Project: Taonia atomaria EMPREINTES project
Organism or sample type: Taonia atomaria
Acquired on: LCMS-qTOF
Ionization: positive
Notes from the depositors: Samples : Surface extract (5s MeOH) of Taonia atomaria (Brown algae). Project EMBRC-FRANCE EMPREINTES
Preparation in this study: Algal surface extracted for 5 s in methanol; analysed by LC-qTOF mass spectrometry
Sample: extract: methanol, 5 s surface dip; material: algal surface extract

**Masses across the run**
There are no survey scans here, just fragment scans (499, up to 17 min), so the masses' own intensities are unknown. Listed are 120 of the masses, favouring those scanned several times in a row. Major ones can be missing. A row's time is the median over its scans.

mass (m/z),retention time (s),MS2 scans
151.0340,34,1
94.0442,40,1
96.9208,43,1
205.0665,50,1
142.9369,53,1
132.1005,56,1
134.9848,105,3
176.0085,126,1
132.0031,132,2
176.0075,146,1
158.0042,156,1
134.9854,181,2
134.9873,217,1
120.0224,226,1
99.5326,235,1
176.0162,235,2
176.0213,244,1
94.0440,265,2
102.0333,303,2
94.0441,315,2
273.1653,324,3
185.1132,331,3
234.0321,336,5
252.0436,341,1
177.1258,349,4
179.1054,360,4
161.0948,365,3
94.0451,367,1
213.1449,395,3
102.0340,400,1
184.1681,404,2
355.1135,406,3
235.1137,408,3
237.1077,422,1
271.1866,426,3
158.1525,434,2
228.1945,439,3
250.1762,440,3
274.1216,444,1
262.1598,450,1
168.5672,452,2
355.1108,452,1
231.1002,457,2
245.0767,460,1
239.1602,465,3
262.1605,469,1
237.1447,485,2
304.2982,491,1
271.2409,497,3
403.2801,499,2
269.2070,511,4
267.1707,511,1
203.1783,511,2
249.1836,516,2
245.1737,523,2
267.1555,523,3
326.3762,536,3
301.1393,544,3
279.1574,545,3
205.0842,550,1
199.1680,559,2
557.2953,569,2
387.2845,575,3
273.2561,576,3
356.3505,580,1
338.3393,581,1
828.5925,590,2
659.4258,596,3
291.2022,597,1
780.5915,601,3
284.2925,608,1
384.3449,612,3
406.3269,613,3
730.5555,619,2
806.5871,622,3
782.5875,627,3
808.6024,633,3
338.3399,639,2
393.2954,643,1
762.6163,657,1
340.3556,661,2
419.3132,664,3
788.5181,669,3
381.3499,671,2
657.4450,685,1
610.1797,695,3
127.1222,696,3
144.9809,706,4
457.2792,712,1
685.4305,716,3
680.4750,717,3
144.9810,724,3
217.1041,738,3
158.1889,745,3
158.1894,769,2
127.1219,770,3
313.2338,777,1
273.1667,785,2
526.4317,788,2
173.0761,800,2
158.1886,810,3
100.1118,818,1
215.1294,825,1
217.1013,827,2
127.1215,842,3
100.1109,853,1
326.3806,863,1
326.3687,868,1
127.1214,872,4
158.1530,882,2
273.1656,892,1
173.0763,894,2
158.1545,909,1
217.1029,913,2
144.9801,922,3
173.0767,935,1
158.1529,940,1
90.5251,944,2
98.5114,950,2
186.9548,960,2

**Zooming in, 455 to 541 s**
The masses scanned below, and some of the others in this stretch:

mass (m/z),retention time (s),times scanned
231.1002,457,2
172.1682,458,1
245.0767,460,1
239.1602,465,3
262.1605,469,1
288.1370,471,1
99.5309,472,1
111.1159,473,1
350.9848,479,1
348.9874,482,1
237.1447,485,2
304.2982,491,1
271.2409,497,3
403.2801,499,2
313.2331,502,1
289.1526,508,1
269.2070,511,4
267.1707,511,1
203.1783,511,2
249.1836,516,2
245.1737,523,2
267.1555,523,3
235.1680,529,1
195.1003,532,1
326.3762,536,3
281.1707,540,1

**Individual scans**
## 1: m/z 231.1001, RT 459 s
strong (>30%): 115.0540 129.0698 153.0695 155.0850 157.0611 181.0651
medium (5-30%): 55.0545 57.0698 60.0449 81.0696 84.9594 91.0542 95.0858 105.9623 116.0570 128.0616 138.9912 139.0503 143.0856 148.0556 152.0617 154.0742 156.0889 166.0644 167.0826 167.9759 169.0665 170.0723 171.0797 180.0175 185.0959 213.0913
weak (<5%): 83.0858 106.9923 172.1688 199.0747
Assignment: C14H15O3+; most likely C14H14O3 as [M+H]+. No structure assigned.
Ranked candidates for C14H14O3 [M+H]+:
  Kawain, COC1=CC(=O)OC(C=Cc2ccccc2)C1 (11%)
  not listed (89%)
Fragment ions:
  m/z 55.0545 C4H7+
  m/z 57.0698 C4H9+
  m/z 81.0696 C6H9+
  m/z 83.0858 C6H11+
  m/z 91.0542 C7H7+
  m/z 95.0858 C7H11+
  m/z 115.0540 C9H7+
  m/z 129.0698 C10H9+
  m/z 143.0856 C11H11+ (loss of C3H4O3)
  m/z 153.0695 C12H9+ (loss of C2H6O3)
  m/z 155.0850 C12H11+ (loss of C2H4O3)
  m/z 171.0797 C12H11O+ (loss of C2H4O2)
  m/z 181.0651 C13H9O+
  m/z 185.0959 C13H13O+ (loss of CH2O2)
  m/z 199.0747 C13H11O2+ (loss of CH4O)
  m/z 213.0913 C14H13O2+ (loss of H2O)

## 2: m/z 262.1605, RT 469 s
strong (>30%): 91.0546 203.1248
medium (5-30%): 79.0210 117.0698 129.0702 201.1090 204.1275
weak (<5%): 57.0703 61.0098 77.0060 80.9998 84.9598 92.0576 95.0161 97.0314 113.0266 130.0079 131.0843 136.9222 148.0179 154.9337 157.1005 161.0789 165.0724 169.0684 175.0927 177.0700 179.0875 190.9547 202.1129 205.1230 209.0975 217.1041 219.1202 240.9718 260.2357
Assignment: Small ions: 129.0702 C10H9+, 117.0698 C9H9+, 91.0546 C7H7+. Commonly read as 91.0546 (benzyl or tropylium), though other structures fit.

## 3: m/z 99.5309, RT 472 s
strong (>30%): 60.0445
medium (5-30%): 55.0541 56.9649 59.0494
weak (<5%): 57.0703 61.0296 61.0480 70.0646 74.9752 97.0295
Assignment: Unknown.

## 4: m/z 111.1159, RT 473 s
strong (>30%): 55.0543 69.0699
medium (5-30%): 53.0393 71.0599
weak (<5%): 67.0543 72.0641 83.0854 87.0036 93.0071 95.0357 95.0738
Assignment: Composition C8H15+; not identified further.
Fragment ions:
  m/z 53.0393 C4H5+ (loss of C4H10)
  m/z 55.0543 C4H7+ (loss of C4H8)
  m/z 67.0543 C5H7+ (loss of C3H8)
  m/z 69.0699 C5H9+ (loss of C3H6)

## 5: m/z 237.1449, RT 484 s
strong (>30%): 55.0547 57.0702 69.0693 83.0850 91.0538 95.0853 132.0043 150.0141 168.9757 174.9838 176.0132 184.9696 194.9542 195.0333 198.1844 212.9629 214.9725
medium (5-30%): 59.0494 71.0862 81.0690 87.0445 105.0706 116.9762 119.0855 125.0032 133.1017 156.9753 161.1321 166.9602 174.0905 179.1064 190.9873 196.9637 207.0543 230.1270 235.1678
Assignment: Ion formula probably C12H22NaO3+. This spectrum alone may not be enough to confirm it. Some main peaks are unassigned, so the spectrum may be mixed.

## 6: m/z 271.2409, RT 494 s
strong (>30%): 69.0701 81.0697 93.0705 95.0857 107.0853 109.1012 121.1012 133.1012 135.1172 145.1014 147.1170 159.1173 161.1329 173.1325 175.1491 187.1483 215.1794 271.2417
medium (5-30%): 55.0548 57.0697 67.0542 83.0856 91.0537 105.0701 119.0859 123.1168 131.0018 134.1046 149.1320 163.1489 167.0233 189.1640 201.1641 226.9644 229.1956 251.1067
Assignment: Composition C20H31+; not identified further. A better scan would help confirm this.
Fragment ions:
  m/z 55.0548 C4H7+
  m/z 57.0697 C4H9+
  m/z 67.0542 C5H7+
  m/z 69.0701 C5H9+
  m/z 81.0697 C6H9+
  m/z 83.0856 C6H11+
  m/z 91.0537 C7H7+
  m/z 93.0705 C7H9+
  m/z 95.0857 C7H11+
  m/z 105.0701 C8H9+
  m/z 107.0853 C8H11+
  m/z 109.1012 C8H13+
  m/z 119.0859 C9H11+
  m/z 121.1012 C9H13+
  m/z 123.1168 C9H15+
  m/z 133.1012 C10H13+
  m/z 135.1172 C10H15+
  m/z 145.1014 C11H13+
  m/z 147.1170 C11H15+
  m/z 149.1320 C11H17+
  m/z 159.1173 C12H15+
  m/z 161.1329 C12H17+
  m/z 163.1489 C12H19+
  m/z 173.1325 C13H17+ (loss of C7H14)
  m/z 175.1491 C13H19+ (loss of C7H12)
  m/z 187.1483 C14H19+ (loss of C6H12)
  m/z 189.1640 C14H21+ (loss of C6H10)
  m/z 201.1641 C15H21+ (loss of C5H10)
  m/z 215.1794 C16H23+ (loss of C4H8)
  m/z 229.1956 C17H25+ (loss of C3H6)
  m/z 271.2417 C20H31+ precursor

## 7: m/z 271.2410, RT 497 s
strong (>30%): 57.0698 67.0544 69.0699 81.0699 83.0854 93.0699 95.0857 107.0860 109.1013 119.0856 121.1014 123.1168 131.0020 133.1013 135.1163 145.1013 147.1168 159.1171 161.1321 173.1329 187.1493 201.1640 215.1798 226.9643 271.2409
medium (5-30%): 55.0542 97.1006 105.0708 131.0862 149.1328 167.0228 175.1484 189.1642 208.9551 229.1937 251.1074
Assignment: Composition C20H31+; not identified further. A better scan would help confirm this.
Fragment ions:
  m/z 55.0542 C4H7+
  m/z 57.0698 C4H9+
  m/z 67.0544 C5H7+
  m/z 69.0699 C5H9+
  m/z 81.0699 C6H9+
  m/z 83.0854 C6H11+
  m/z 93.0699 C7H9+
  m/z 95.0857 C7H11+
  m/z 97.1006 C7H13+
  m/z 105.0708 C8H9+
  m/z 107.0860 C8H11+
  m/z 109.1013 C8H13+
  m/z 119.0856 C9H11+
  m/z 121.1014 C9H13+
  m/z 123.1168 C9H15+
  m/z 131.0862 C10H11+
  m/z 133.1013 C10H13+
  m/z 135.1163 C10H15+
  m/z 145.1013 C11H13+
  m/z 147.1168 C11H15+
  m/z 149.1328 C11H17+
  m/z 159.1171 C12H15+
  m/z 161.1321 C12H17+
  m/z 173.1329 C13H17+ (loss of C7H14)
  m/z 175.1484 C13H19+ (loss of C7H12)
  m/z 187.1493 C14H19+ (loss of C6H12)
  m/z 189.1642 C14H21+ (loss of C6H10)
  m/z 201.1640 C15H21+ (loss of C5H10)
  m/z 215.1798 C16H23+ (loss of C4H8)
  m/z 229.1937 C17H25+ (loss of C3H6)
  m/z 271.2409 C20H31+ precursor

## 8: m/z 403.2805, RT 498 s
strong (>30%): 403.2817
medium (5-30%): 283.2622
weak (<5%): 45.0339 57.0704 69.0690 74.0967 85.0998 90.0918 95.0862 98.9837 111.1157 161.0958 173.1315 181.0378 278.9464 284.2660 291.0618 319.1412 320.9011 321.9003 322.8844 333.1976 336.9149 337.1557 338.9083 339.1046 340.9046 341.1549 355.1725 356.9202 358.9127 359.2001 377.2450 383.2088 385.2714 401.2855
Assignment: Neutral losses: H2O to 385.2714. Small ions: 111.1157 C8H15+, 95.0862 C7H11+, 90.0918 C4H12NO+, 74.0967 C4H12N+, 69.0690 C5H9+, 57.0704 C4H9+, 45.0339 C2H5O+. Ranked ion formulas (unconfirmed): C20H39N2O6+, score 0.12.

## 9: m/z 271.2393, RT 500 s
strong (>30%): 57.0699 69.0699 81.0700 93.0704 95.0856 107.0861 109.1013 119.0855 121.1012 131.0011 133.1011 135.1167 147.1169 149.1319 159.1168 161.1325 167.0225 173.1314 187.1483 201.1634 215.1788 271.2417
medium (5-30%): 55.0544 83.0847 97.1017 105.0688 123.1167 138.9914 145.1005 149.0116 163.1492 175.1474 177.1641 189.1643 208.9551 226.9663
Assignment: Composition C20H31+; not identified further.
Fragment ions:
  m/z 55.0544 C4H7+
  m/z 57.0699 C4H9+
  m/z 69.0699 C5H9+
  m/z 81.0700 C6H9+
  m/z 83.0847 C6H11+
  m/z 93.0704 C7H9+
  m/z 95.0856 C7H11+
  m/z 97.1017 C7H13+
  m/z 105.0688 C8H9+
  m/z 107.0861 C8H11+
  m/z 109.1013 C8H13+
  m/z 119.0855 C9H11+
  m/z 121.1012 C9H13+
  m/z 123.1167 C9H15+
  m/z 133.1011 C10H13+
  m/z 135.1167 C10H15+
  m/z 145.1005 C11H13+
  m/z 147.1169 C11H15+
  m/z 149.1319 C11H17+
  m/z 159.1168 C12H15+
  m/z 161.1325 C12H17+
  m/z 163.1492 C12H19+
  m/z 173.1314 C13H17+ (loss of C7H14)
  m/z 175.1474 C13H19+ (loss of C7H12)
  m/z 177.1641 C13H21+ (loss of C7H10)
  m/z 187.1483 C14H19+ (loss of C6H12)
  m/z 189.1643 C14H21+ (loss of C6H10)
  m/z 201.1634 C15H21+ (loss of C5H10)
  m/z 215.1788 C16H23+ (loss of C4H8)
  m/z 271.2417 C20H31+ precursor

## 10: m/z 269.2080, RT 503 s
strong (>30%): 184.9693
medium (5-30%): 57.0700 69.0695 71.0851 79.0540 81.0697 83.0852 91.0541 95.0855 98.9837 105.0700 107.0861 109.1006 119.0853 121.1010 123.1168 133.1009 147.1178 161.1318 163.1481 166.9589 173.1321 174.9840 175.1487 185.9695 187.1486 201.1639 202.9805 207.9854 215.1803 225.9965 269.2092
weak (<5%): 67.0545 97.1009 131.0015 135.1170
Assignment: Small ions: 71.0851 C5H11+, 69.0695 C5H9+, 57.0700 C4H9+.

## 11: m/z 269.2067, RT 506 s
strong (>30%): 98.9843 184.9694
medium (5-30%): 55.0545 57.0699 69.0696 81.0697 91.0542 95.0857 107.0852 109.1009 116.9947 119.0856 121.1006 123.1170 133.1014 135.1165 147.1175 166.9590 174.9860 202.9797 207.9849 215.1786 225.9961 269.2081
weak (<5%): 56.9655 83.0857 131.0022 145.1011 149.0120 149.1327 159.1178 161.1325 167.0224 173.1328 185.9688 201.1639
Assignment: Small ions: 123.1170 C9H15+, 95.0857 C7H11+, 69.0696 C5H9+, 57.0699 C4H9+, 55.0545 C4H7+.

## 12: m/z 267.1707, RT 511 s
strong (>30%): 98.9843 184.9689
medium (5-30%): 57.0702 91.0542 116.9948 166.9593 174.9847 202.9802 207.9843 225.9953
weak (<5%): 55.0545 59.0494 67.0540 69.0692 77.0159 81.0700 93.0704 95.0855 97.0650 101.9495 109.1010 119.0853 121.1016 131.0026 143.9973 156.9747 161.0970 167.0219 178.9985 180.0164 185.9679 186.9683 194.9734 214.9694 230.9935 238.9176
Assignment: C12H28O4P+; most likely C12H27O4P as [M+H]+. No structure assigned. Class: Organic phosphoric acids and derivatives.
Fragment ions:
  m/z 55.0545 C4H7+
  m/z 57.0702 C4H9+
  m/z 91.0542 C7H7+
  m/z 95.0855 C7H11+
  m/z 98.9843 H4O4P+
  m/z 109.1010 C8H13+

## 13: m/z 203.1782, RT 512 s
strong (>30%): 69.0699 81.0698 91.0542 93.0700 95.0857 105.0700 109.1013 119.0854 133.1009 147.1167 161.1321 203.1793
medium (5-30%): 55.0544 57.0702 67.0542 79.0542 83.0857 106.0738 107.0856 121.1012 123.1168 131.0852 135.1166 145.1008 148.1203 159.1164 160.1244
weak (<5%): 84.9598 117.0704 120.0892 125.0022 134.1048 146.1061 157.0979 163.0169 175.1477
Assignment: Composition C15H23+; not identified further.
Fragment ions:
  m/z 55.0544 C4H7+
  m/z 57.0702 C4H9+
  m/z 67.0542 C5H7+
  m/z 69.0699 C5H9+
  m/z 79.0542 C6H7+
  m/z 81.0698 C6H9+
  m/z 83.0857 C6H11+
  m/z 91.0542 C7H7+
  m/z 93.0700 C7H9+
  m/z 95.0857 C7H11+
  m/z 105.0700 C8H9+ (loss of C7H14)
  m/z 107.0856 C8H11+ (loss of C7H12)
  m/z 109.1013 C8H13+ (loss of C7H10)
  m/z 117.0704 C9H9+ (loss of C6H14)
  m/z 119.0854 C9H11+ (loss of C6H12)
  m/z 121.1012 C9H13+ (loss of C6H10)
  m/z 123.1168 C9H15+ (loss of C6H8)
  m/z 131.0852 C10H11+ (loss of C5H12)
  m/z 133.1009 C10H13+ (loss of C5H10)
  m/z 135.1166 C10H15+ (loss of C5H8)
  m/z 145.1008 C11H13+ (loss of C4H10)
  m/z 147.1167 C11H15+ (loss of C4H8)
  m/z 159.1164 C12H15+ (loss of C3H8)
  m/z 161.1321 C12H17+ (loss of C3H6)
  m/z 175.1477 C13H19+ (loss of C2H4)
  m/z 203.1793 C15H23+ precursor

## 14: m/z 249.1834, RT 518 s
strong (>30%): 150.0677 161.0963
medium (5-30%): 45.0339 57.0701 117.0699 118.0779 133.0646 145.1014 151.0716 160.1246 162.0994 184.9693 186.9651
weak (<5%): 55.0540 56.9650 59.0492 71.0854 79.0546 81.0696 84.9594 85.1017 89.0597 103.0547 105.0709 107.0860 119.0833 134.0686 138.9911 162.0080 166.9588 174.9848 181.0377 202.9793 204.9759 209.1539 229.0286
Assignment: C16H25O2+; most likely C16H24O2 as [M+H]+. No structure assigned.
Fragment ions:
  m/z 45.0339 C2H5O+
  m/z 57.0701 C4H9+
  m/z 117.0699 C9H9+
  m/z 133.0646 C9H9O+
  m/z 145.1014 C11H13+
  m/z 161.0963 C11H13O+ (loss of C5H12O)
  m/z 209.1539 C13H21O2+ (loss of C3H4)

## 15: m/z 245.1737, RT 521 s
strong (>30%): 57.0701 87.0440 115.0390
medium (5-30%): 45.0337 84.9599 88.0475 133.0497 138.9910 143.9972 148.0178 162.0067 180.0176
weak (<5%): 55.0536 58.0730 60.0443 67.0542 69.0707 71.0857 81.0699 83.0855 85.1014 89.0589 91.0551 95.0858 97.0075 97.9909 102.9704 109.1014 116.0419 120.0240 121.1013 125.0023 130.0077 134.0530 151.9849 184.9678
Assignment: C13H25O4+; most likely C13H24O4 as [M+H]+. No structure assigned.
Fragment ions:
  m/z 45.0337 C2H5O+
  m/z 57.0701 C4H9+
  m/z 81.0699 C6H9+
  m/z 87.0440 C4H7O2+
  m/z 115.0390 C5H7O3+
  m/z 133.0497 C5H9O4+

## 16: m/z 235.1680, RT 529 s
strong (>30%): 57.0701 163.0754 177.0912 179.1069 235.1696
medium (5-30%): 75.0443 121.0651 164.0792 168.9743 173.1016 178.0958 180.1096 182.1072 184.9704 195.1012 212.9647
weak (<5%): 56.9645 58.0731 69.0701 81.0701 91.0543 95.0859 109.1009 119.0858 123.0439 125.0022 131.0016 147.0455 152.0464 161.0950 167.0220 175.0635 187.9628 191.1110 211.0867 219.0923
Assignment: C15H23O2+; most likely C15H22O2 as [M+H]+. No structure assigned.
Ranked candidates for C15H22O2 [M+H]+:
  3,5-Ditert-butyl-4-hydroxybenzaldehyde, CC(C)(C)c1cc(C=O)cc(C(C)(C)C)c1O (14%)
  3,5-Di-tert-butylsalicylaldehyde, CC(C)(C)c1cc(C=O)c(O)c(C(C)(C)C)c1 (11%)
  3,5-Di-tert-butylbenzoic acid, CC(C)(C)c1cc(C(=O)O)cc(C(C)(C)C)c1 (8%)
  not listed (67%)
Fragment ions:
  m/z 57.0701 C4H9+
  m/z 69.0701 C5H9+
  m/z 75.0443 C3H7O2+
  m/z 119.0858 C9H11+
  m/z 121.0651 C8H9O+
  m/z 123.0439 C7H7O2+
  m/z 163.0754 C10H11O2+ (loss of C5H12)
  m/z 177.0912 C11H13O2+ (loss of C4H10)
  m/z 179.1069 C11H15O2+ (loss of C4H8)
  m/z 235.1696 C15H23O2+ precursor

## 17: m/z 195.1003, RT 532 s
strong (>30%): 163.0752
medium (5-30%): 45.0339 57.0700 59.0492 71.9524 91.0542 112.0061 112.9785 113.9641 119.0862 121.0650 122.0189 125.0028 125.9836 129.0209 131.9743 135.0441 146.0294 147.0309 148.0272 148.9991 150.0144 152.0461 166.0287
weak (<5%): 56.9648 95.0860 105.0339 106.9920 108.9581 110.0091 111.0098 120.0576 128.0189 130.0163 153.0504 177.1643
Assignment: C11H15O3+; most likely C11H14O3 as [M+H]+. No structure assigned.
Fragment ions:
  m/z 45.0339 C2H5O+
  m/z 57.0700 C4H9+
  m/z 59.0492 C3H7O+
  m/z 91.0542 C7H7+
  m/z 105.0339 C7H5O+ (loss of C4H10O2)
  m/z 119.0862 C9H11+ (loss of C2H4O3)
  m/z 121.0650 C8H9O+ (loss of C3H6O2)
  m/z 135.0441 C8H7O2+ (loss of C3H8O)
  m/z 163.0752 C10H11O2+ (loss of CH4O)

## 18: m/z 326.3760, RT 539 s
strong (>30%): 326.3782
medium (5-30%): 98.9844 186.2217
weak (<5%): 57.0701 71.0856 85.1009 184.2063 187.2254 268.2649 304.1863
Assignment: [M]+ of C22H48N: Didecyl-dimethylammonium, CCCCCCCCCC[N+](C)(C)CCCCCCCCCC, or an isomer much like it. Class: Organonitrogen compounds.
Fragment ions:
  m/z 57.0701 C4H9+
  m/z 71.0856 C5H11+
  m/z 85.1009 C6H13+
  m/z 184.2063 C12H26N+
  m/z 186.2217 C12H28N+
  m/z 326.3782 C22H48N+ precursor

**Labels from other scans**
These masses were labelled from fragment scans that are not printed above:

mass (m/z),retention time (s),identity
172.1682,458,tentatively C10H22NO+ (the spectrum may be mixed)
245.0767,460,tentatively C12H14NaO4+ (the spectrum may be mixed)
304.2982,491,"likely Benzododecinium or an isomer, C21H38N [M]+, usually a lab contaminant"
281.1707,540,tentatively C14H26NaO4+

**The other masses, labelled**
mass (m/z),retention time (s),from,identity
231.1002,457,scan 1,probably C14H14O3 [M+H]+
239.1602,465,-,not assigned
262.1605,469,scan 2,not assigned
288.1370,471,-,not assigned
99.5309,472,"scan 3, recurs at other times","not assigned (perhaps background, or a peak's tail)"
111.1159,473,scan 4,C8H15+
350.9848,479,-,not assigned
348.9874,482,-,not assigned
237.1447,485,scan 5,tentatively C12H22NaO3+ (the spectrum may be mixed)
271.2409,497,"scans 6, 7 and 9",probably C20H31+
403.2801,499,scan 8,not assigned
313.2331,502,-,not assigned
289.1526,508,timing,probably [M+Na]+ of the molecule that gives 267.1707 (C12H27O4P)
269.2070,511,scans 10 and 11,not assigned
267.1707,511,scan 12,probably C12H27O4P [M+H]+
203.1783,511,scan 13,C15H23+
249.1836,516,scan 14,probably C16H24O2 [M+H]+
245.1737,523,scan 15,probably C13H24O4 [M+H]+
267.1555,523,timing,probably [M+Na]+ of the molecule that gives 245.1737 (C13H24O4)
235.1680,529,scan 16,probably C15H22O2 [M+H]+
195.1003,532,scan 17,probably C11H14O3 [M+H]+
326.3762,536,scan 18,"Didecyl-dimethylammonium or an isomer, C22H48N [M]+, usually a lab contaminant"

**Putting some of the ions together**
- At 511 s, 2 masses probably come from one molecule, C12H27O4P: 267.1707 [M+H]+ and 289.1526 [M+Na]+.
- At 523 s, 2 masses probably come from one molecule, C13H24O4: 245.1737 [M+H]+ and 267.1555 [M+Na]+.